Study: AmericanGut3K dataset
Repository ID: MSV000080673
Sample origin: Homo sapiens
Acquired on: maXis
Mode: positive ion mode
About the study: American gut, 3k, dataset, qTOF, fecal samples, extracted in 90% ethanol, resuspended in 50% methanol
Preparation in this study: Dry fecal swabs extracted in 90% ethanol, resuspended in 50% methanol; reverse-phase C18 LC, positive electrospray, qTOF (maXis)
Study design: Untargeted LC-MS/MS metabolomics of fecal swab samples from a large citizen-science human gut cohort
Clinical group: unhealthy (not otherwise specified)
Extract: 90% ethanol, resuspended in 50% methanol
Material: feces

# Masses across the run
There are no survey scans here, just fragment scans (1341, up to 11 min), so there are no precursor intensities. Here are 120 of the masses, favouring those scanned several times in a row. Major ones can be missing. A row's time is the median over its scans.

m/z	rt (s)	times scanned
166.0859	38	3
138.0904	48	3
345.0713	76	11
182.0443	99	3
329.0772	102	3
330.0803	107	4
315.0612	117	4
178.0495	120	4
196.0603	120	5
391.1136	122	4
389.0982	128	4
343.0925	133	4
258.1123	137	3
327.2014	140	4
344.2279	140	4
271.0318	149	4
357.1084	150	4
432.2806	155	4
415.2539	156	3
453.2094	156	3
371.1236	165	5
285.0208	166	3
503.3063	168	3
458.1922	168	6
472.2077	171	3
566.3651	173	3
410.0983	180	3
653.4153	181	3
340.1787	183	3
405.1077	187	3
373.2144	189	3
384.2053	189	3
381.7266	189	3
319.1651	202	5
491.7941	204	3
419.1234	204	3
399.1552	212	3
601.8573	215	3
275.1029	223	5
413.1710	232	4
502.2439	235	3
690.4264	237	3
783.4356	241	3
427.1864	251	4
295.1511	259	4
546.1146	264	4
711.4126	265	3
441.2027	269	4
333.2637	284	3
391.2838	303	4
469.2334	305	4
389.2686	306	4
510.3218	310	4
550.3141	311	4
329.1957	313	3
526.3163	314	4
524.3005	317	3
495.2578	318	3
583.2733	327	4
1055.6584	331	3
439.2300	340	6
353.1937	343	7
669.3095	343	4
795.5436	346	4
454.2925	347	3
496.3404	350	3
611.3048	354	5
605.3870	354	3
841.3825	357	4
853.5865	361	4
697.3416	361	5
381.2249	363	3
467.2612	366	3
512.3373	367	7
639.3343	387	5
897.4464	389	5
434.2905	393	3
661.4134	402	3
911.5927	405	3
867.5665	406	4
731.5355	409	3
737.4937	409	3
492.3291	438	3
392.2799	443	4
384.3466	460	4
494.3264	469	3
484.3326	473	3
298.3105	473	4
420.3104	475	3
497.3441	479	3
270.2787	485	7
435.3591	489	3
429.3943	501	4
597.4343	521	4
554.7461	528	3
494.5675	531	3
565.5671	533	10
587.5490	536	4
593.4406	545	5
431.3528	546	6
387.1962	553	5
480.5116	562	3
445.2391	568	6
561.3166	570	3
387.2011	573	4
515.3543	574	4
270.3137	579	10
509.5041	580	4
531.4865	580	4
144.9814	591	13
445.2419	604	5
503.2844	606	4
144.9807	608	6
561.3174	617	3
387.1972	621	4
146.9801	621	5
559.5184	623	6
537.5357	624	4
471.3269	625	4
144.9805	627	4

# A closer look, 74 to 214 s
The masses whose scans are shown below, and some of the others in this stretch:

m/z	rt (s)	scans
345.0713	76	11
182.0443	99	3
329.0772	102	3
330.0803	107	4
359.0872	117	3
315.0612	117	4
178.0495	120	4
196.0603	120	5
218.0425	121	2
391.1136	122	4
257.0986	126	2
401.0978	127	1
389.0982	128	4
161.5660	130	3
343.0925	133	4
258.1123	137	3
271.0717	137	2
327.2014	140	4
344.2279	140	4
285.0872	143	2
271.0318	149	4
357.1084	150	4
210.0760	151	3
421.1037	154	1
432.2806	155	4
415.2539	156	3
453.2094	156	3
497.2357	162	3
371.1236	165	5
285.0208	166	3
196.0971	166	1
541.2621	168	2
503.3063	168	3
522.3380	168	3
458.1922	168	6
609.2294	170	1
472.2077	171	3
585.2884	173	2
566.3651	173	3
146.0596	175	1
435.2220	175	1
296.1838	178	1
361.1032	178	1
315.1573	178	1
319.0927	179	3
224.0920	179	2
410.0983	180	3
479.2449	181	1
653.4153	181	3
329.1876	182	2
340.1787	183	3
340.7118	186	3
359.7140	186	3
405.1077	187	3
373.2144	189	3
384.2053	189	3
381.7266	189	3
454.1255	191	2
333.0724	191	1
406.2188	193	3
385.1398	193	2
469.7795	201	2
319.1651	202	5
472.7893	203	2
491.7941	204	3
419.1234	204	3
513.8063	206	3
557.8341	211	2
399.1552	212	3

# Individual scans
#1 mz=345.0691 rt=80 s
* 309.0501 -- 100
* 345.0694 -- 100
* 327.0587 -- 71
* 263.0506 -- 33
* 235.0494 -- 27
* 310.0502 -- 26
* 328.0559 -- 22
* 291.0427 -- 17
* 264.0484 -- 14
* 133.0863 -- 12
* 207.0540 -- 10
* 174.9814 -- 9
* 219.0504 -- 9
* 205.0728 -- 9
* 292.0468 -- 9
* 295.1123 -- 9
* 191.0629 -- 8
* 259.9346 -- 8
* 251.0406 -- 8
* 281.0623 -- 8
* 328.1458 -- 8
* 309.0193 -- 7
Likely formula C16H12N2O7 ([M+H]+, ion C16H13N2O7+). Estimated probability 0.94.
Peaks: 207.0540 C13H7N2O+ loss of C3H6O6; 264.0484 C12H10NO6+ loss of C4H3NO; 309.0501 C16H9N2O5+ loss of 2 H2O; 327.0587 C16H11N2O6+ loss of H2O; 345.0694 precursor

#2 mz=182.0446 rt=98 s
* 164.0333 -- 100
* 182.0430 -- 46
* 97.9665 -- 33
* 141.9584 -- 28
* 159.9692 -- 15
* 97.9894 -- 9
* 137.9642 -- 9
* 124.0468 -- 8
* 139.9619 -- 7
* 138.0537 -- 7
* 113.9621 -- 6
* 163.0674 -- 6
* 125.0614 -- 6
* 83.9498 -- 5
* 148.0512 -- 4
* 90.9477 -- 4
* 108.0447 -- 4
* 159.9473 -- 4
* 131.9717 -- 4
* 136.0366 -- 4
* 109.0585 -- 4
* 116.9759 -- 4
Likely formula C8H7NO4 ([M+H]+, ion C8H8NO4+). Estimated probability 0.91.
Candidates for C8H7NO4 [M+H]+, with the chance of each: 6% 4-aminophthalic acid, Nc1ccc(C(=O)O)c(C(=O)O)c1; 3% 6-amino-1,3-benzodioxole-5-carboxylic acid, Nc1cc2c(cc1C(=O)O)OCO2; 3% 3-Aminophthalic acid, Nc1cccc(C(=O)O)c1C(=O)O; 88% not listed
Peaks: 108.0447 C6H6NO+ loss of C2H2O3; 138.0537 C7H8NO2+ loss of CO2; 164.0333 C8H6NO3+ loss of H2O; 182.0430 precursor

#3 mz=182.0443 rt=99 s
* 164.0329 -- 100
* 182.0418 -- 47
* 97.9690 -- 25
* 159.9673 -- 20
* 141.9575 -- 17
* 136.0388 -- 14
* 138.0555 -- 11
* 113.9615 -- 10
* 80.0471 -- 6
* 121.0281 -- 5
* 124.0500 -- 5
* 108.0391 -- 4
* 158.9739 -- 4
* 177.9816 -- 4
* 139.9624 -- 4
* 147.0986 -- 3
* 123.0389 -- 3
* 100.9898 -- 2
Likely formula C8H7NO4 ([M+H]+, ion C8H8NO4+). Estimated probability 0.93.
Candidates for C8H7NO4 [M+H]+, with the chance of each: 6% 4-aminophthalic acid, Nc1ccc(C(=O)O)c(C(=O)O)c1; 3% 6-amino-1,3-benzodioxole-5-carboxylic acid, Nc1cc2c(cc1C(=O)O)OCO2; 3% 3-Aminophthalic acid, Nc1cccc(C(=O)O)c1C(=O)O; 88% not listed
Peaks: 121.0281 C7H5O2+ loss of CH3NO2; 136.0388 C7H6NO2+ loss of CH2O2; 138.0555 C7H8NO2+ loss of CO2; 164.0329 C8H6NO3+ loss of H2O

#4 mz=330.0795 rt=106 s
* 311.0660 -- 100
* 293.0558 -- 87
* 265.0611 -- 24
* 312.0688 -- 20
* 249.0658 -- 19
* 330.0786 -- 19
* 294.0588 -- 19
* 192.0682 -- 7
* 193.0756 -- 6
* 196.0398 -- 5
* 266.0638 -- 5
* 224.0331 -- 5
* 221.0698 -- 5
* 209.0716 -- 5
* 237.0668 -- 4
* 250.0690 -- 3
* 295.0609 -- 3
Likely formula C16H12N2O6 ([M+H]+, ion C16H13N2O6+). What was isolated is the M+1 isotope of that ion. Estimated probability 0.86.

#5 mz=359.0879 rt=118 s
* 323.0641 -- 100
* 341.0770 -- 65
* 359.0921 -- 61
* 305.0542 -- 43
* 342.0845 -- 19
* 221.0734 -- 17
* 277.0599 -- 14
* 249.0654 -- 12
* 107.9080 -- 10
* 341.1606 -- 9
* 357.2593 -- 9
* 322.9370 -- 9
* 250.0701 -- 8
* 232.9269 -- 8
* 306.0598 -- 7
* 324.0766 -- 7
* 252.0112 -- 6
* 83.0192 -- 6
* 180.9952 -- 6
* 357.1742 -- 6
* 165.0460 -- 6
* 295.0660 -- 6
Mass differences fit H2O to 341.0770, 3 H2O to 305.0542.

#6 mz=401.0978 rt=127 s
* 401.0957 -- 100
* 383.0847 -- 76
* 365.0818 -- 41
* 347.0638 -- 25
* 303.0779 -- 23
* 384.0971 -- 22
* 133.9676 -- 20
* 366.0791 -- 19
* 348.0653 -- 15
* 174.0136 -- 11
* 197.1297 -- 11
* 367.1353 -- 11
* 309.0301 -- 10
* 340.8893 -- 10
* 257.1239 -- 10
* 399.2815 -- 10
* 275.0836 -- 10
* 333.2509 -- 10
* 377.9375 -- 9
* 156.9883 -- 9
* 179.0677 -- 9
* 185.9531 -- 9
Tentative composition C19H17N2O8+. This scan alone may not settle the call.

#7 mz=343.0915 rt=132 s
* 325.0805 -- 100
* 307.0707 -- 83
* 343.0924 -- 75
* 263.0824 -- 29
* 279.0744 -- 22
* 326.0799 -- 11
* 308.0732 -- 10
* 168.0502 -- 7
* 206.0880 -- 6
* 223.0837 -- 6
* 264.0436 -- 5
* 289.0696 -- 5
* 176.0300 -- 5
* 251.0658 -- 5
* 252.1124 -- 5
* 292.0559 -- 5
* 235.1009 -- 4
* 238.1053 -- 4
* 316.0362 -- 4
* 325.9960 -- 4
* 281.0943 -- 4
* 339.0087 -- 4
Likely formula C17H14N2O6 ([M+H]+, ion C17H15N2O6+). Estimated probability 0.82.
Peaks: 251.0658 C11H11N2O5+ loss of C6H4O; 263.0824 C16H11N2O2+ loss of CH4O4; 279.0744 C16H11N2O3+ loss of CH2O2 + H2O; 289.0696 C15H13O6+ loss of C2H2N2; 307.0707 C17H11N2O4+ loss of 2 H2O; 325.0805 C17H13N2O5+ loss of H2O; 343.0924 precursor

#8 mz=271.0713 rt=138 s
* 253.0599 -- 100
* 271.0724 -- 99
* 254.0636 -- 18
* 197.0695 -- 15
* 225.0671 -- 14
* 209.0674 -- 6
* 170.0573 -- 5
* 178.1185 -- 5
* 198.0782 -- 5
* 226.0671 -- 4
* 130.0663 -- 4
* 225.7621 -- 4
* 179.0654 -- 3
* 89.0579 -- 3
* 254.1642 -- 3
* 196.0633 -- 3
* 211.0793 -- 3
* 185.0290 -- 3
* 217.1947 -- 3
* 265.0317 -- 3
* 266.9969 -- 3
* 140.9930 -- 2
Likely formula C14H10N2O4 ([M+H]+, ion C14H11N2O4+). This scan alone may not settle the call. Estimated probability 0.70.
Candidates for C14H10N2O4 [M+H]+, with the chance of each: 6% 5,10-dihydrophenazine-1,6-dicarboxylic acid, O=C(O)c1cccc2c1Nc1cccc(C(=O)O)c1N2; 4% 3-[(3-carboxyphenyl)diazenyl]benzoic acid, O=C(O)c1cccc(N=Nc2cccc(C(=O)O)c2)c1; 90% not listed
Peaks: 197.0695 C12H9N2O+ loss of C2H2O3; 253.0599 C14H9N2O3+ loss of H2O; 271.0724 precursor

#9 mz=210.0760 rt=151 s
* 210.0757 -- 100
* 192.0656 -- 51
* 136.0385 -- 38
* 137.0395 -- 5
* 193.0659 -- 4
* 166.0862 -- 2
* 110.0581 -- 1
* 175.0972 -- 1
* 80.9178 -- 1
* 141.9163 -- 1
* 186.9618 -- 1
[M+H]+ of C10H11NO4, probably 2-hydroxy-5-(propanoylamino)benzoic acid, CCC(=O)Nc1ccc(O)c(C(=O)O)c1. Estimated probability 0.74. Likely class: Benzene and substituted derivatives. This scan alone may not settle the call.
Candidates for C10H11NO4 [M+H]+, with the chance of each: 74% 2-hydroxy-5-(propanoylamino)benzoic acid, CCC(=O)Nc1ccc(O)c(C(=O)O)c1; 26% not listed
Peaks: 136.0385 C7H6NO2+ loss of C3H6O2; 166.0862 C9H12NO2+ loss of CO2; 192.0656 C10H10NO3+ loss of H2O; 210.0757 precursor

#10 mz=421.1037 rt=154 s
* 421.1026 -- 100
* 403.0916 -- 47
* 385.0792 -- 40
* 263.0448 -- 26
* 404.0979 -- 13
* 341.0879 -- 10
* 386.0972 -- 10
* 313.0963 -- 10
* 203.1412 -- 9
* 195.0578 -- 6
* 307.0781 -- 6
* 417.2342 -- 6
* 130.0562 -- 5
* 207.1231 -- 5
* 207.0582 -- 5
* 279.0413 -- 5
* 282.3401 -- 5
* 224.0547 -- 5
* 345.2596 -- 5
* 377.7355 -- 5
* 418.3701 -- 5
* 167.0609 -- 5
Likely formula C22H16N2O7 ([M+H]+, ion C22H17N2O7+). This scan alone may not settle the call. Estimated probability 0.88.
Peaks: 167.0609 C11H7N2+; 224.0547 C10H10NO5+ loss of C12H7NO2; 313.0963 C20H13N2O2+ loss of C2H4O5; 341.0879 C18H15NO6+•; 385.0792 C22H13N2O5+ loss of 2 H2O; 403.0916 C22H15N2O6+ loss of H2O; 421.1026 precursor

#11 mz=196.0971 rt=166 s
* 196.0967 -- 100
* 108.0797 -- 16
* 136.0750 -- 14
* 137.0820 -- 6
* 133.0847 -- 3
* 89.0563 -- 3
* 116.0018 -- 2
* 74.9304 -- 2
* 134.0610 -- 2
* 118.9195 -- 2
Composition C10H14NO3+; not identified further. This scan alone may not settle the call. Estimated probability 0.93.
Peaks: 108.0797 C7H10N+ loss of C3H4O3; 136.0750 C8H10NO+ loss of C2H4O2; 196.0967 precursor

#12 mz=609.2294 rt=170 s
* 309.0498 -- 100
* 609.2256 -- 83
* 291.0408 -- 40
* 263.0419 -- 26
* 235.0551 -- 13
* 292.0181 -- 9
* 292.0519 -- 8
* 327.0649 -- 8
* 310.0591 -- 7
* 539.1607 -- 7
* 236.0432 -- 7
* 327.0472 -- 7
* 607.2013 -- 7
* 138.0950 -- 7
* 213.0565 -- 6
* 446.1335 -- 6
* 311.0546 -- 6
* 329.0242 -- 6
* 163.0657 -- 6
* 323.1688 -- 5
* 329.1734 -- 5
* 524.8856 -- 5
Ranked ion formulas (unconfirmed): C28H37N2O13+, score 0.62. If right, neutral C28H36N2O13, [M+H]+. If C28H37N2O13+: assigned product ions: 329.1734 C20H25O4+, 323.1688 C14H27O8+, 310.0591 C6H16NO13+, 309.0498 C16H9N2O5+, 292.0519 C6H14NO12+.

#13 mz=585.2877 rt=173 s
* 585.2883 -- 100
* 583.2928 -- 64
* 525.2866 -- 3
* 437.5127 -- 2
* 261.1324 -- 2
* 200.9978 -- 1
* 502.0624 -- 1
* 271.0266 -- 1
Tentative composition C24H50KO13+. This scan alone may not settle the call.

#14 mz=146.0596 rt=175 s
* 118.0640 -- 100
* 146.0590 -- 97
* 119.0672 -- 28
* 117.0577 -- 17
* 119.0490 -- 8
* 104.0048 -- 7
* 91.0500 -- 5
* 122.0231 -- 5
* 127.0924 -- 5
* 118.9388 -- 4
Composition C9H8NO+; not identified further. This scan alone may not settle the call. Estimated probability 0.95.
Peaks: 117.0577 C8H7N+•; 118.0640 C8H8N+ loss of CO; 119.0490 C8H7O+ loss of HCN; 146.0590 precursor

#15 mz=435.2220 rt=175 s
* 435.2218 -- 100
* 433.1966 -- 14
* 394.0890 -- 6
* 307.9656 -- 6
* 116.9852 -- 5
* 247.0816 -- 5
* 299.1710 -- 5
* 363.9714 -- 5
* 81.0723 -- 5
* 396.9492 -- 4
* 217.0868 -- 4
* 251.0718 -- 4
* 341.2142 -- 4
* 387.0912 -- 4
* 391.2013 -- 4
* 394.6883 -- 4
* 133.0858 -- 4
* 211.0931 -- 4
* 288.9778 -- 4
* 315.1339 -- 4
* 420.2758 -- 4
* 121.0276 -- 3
Tentative composition C18H36NaO10+. Another ion of the same compound would help confirm this.

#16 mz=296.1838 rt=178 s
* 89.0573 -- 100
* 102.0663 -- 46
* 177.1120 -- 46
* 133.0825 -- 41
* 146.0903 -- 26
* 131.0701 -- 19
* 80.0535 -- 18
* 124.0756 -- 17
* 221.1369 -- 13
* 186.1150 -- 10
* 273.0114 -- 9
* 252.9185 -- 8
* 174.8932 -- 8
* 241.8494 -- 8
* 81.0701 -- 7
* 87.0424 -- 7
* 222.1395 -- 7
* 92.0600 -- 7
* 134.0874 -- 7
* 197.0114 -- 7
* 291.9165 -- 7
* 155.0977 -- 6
Tentative composition C16H26NO4+. This scan alone may not settle the call. Much of the strong signal is not assigned to this ion.

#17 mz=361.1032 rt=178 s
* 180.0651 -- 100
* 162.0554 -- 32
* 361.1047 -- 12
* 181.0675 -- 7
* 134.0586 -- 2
Likely formula C17H16N2O7 ([M+H]+, ion C17H17N2O7+). Estimated probability 0.90.
Peaks: 162.0554 C9H8NO2+ loss of C8H9NO5; 180.0651 C9H10NO3+ loss of C8H7NO4; 361.1047 precursor

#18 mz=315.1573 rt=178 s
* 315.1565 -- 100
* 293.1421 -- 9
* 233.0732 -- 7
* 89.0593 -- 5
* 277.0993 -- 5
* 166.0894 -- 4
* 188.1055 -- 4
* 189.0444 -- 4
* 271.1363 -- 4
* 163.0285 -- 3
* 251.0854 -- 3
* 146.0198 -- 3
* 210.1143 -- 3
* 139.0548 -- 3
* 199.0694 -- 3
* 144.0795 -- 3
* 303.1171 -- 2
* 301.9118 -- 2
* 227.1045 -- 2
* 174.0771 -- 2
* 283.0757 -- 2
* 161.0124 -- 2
Tentative composition C19H23O4+. This scan alone may not settle the call.

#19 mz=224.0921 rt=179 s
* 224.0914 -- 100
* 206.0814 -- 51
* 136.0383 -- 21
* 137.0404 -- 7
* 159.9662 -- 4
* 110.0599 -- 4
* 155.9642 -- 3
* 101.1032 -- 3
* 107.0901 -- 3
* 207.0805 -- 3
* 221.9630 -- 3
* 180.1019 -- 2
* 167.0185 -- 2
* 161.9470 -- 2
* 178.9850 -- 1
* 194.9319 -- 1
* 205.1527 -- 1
Likely formula C11H13NO4 ([M+H]+, ion C11H14NO4+). This scan alone may not settle the call. Estimated probability 0.91.
Candidates for C11H13NO4 [M+H]+, with the chance of each: 18% 5-(butanoylamino)-2-hydroxybenzoic acid, CCCC(=O)Nc1ccc(O)c(C(=O)O)c1; 7% 4-acetamido-2-ethoxybenzoic acid, CCOc1cc(NC(C)=O)ccc1C(=O)O (in silico); 75% not listed
Peaks: 110.0599 C6H8NO+ loss of C5H6O3; 136.0383 C7H6NO2+ loss of C4H8O2; 180.1019 C10H14NO2+ loss of CO2; 206.0814 C11H12NO3+ loss of H2O; 224.0914 precursor

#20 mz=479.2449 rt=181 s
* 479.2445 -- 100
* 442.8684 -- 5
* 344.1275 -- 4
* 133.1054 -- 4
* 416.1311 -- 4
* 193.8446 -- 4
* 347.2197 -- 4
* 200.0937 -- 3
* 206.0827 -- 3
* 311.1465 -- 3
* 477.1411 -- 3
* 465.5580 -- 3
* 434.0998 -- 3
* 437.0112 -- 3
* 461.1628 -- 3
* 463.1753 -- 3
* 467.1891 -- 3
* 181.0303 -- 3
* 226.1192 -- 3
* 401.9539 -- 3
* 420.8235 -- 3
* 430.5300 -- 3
Tentative composition C20H40NaO11+. Another ion of the same compound would help confirm this.

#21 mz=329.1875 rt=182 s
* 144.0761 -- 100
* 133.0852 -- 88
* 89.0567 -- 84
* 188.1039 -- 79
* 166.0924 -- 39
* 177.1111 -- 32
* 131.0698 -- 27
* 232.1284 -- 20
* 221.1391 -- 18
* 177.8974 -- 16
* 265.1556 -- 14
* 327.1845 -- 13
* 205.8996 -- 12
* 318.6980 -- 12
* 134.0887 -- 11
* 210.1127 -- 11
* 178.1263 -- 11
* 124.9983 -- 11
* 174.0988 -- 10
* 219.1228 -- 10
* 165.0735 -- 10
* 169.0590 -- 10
Tentative composition C19H25N2O3+. This scan alone may not settle the call. Much of the strong signal is not assigned to this ion.

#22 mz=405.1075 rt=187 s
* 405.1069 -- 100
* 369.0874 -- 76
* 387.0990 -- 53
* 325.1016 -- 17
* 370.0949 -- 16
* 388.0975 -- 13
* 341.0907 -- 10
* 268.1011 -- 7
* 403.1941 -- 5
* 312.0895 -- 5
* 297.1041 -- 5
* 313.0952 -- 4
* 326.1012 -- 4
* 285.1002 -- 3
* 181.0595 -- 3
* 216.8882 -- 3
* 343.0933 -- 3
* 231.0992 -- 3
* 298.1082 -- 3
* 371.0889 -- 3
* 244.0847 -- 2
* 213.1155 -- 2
Likely formula C22H16N2O6 ([M+H]+, ion C22H17N2O6+). Estimated probability 0.88.
Peaks: 285.1002 C19H13N2O+ loss of C3H4O5; 313.0952 C20H13N2O2+ loss of C2H4O4; 341.0907 C21H13N2O3+ loss of CH2O2 + H2O; 369.0874 C22H13N2O4+ loss of 2 H2O; 370.0949 C22H14N2O4+•; 387.0990 C22H15N2O5+ loss of H2O; 405.1069 precursor

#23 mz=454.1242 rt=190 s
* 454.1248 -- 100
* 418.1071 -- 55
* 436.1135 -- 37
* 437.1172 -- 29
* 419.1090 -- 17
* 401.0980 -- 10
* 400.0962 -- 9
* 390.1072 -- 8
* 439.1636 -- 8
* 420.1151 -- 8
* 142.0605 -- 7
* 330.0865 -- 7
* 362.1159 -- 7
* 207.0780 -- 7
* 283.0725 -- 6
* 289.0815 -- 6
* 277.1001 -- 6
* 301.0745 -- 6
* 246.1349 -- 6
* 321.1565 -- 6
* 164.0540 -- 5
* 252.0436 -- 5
Mass differences fit H2O to 436.1135, CH2O2 + H2O to 390.1072. Small ions: 142.0605 C5H8N3O2+.

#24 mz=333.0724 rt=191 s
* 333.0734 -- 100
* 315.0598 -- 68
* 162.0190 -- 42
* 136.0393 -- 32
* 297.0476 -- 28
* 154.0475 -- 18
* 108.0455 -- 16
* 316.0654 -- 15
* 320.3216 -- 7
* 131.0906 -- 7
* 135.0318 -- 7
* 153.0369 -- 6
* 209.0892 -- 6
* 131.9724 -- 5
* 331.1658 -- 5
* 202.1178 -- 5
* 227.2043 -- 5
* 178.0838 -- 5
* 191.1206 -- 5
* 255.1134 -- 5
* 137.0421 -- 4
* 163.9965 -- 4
Composition C18H14NaO5+; not identified further. Another ion of the same compound would help confirm this.

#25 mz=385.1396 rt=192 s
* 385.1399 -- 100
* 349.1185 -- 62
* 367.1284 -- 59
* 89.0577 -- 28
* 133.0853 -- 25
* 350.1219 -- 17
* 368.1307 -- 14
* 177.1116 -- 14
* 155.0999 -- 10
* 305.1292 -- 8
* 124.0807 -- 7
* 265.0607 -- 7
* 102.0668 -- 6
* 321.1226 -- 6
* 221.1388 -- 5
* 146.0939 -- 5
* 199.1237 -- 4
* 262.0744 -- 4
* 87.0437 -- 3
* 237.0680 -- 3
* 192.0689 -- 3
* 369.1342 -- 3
Mass differences fit H2O to 367.1284, 2 H2O to 349.1185.

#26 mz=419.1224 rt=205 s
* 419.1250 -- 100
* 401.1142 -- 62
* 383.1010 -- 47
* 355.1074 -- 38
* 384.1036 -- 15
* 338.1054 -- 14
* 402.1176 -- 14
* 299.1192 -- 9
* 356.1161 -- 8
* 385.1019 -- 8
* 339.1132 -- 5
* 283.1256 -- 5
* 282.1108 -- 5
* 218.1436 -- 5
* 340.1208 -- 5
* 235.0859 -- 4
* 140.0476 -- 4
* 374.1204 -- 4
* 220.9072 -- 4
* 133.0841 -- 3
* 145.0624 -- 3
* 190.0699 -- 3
Likely formula C23H18N2O6 ([M+H]+, ion C23H19N2O6+). Estimated probability 0.81.
Peaks: 235.0859 C15H11N2O+ loss of C8H8O5; 282.1108 C17H16NO3+ loss of C6H3NO3; 338.1054 C22H14N2O2+•; 339.1132 C22H15N2O2+ loss of CH4O4; 355.1074 C22H15N2O3+ loss of CH2O2 + H2O; 356.1161 C22H16N2O3+•; 383.1010 C23H15N2O4+ loss of 2 H2O; 401.1142 C23H17N2O5+ loss of H2O; 419.1250 precursor

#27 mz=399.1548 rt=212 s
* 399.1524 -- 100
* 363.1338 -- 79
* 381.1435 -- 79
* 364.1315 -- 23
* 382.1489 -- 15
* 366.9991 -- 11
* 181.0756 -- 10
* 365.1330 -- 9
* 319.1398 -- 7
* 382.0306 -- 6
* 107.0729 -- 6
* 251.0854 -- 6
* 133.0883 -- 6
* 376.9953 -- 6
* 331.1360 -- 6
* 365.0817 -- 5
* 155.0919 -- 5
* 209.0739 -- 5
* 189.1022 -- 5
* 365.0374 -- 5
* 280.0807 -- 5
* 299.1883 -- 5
Tentative composition C21H23N2O6+. Estimated probability 0.61.
Peaks: 181.0756 C12H9N2+; 189.1022 C11H13N2O+; 251.0854 C20H11+; 280.0807 C13H14NO6+ loss of C8H9N; 363.1338 C21H19N2O4+ loss of 2 H2O; 381.1435 C21H21N2O5+ loss of H2O; 399.1524 precursor

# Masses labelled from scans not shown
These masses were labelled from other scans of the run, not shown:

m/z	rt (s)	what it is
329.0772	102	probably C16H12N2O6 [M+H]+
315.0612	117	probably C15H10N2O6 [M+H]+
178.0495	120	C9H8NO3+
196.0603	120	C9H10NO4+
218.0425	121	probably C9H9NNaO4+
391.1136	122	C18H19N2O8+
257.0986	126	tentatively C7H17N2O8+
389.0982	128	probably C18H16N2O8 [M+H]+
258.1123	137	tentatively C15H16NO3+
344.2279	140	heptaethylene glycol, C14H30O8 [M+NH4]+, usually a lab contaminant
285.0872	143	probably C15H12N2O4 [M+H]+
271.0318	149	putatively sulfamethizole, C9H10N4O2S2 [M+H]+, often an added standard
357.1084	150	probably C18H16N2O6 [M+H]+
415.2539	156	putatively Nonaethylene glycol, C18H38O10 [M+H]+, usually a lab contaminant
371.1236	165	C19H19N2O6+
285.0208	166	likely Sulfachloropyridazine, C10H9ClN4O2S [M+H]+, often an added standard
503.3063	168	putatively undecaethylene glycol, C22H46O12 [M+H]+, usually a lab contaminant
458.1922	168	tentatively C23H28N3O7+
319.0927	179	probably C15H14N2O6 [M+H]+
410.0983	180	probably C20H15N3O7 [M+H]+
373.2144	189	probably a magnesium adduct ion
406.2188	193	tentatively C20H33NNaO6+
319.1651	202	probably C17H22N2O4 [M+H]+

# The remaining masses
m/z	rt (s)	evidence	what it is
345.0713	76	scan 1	probably C16H12N2O7 [M+H]+
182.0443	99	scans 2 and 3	probably C8H7NO4 [M+H]+
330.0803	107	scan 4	perhaps an isotope peak of C16H13N2O6+
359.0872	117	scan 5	unlabelled
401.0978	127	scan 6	tentatively C19H17N2O8+
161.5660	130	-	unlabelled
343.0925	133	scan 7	probably C17H14N2O6 [M+H]+
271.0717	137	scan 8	probably C14H10N2O4 [M+H]+
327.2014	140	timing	probably [M+H]+ of the molecule that gives 344.2279 (heptaethylene glycol), usually a lab contaminant
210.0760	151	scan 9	likely 2-hydroxy-5-(propanoylamino)benzoic acid, C10H11NO4 [M+H]+
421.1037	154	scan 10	probably C22H16N2O7 [M+H]+
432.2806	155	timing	probably [M+NH4]+ of the molecule that gives 415.2539 (putatively Nonaethylene glycol), usually a lab contaminant
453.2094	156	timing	probably [M+K]+ of the molecule that gives 415.2539 (putatively Nonaethylene glycol), usually a lab contaminant
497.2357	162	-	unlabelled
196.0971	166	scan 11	probably C10H14NO3+
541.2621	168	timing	probably [M+K]+ of the molecule that gives 503.3063 (putatively undecaethylene glycol), usually a lab contaminant
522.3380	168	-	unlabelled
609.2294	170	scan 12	unlabelled
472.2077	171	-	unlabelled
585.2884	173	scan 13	tentatively C24H50KO13+
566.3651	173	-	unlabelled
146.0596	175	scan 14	probably C9H8NO+
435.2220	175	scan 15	tentatively C18H36NaO10+
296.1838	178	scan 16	tentatively C16H26NO4+ (the spectrum may be mixed)
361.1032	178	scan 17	probably C17H16N2O7 [M+H]+
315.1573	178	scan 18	tentatively C19H23O4+
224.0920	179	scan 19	probably C11H13NO4 [M+H]+
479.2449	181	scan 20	tentatively C20H40NaO11+
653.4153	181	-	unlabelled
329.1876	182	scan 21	tentatively C19H25N2O3+ (the spectrum may be mixed)
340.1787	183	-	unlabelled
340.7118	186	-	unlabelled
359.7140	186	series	probably a PEG-type polymer or detergent, in a series 44.026 Da apart in neutral mass
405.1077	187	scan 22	probably C22H16N2O6 [M+H]+
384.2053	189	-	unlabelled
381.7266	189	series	probably a PEG-type polymer or detergent, in a series 44.026 Da apart in neutral mass
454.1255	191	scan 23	unlabelled
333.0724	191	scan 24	probably C18H14NaO5+
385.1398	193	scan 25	unlabelled
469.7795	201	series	probably a PEG-type polymer or detergent, in a series 44.026 Da apart in neutral mass
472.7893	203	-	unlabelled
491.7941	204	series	probably a PEG-type polymer or detergent, in a series 44.026 Da apart in neutral mass
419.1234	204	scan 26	probably C23H18N2O6 [M+H]+
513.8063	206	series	probably a PEG-type polymer or detergent, in a series 44.026 Da apart in neutral mass
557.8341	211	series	probably a PEG-type polymer or detergent, in a series 44.026 Da apart in neutral mass
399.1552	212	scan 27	tentatively C21H23N2O6+

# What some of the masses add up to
- At 140 s, 2 masses probably come from one molecule, heptaethylene glycol (C14H30O8), usually a lab contaminant: 344.2279 [M+NH4]+ and 327.2014 [M+H]+.
- At 156 s, 3 masses probably come from one molecule, putatively Nonaethylene glycol (C18H38O10), usually a lab contaminant: 415.2539 [M+H]+, 432.2806 [M+NH4]+ and 453.2094 [M+K]+.
- At 168 s, 2 masses probably come from one molecule, putatively undecaethylene glycol (C22H46O12), usually a lab contaminant: 503.3063 [M+H]+ and 541.2621 [M+K]+.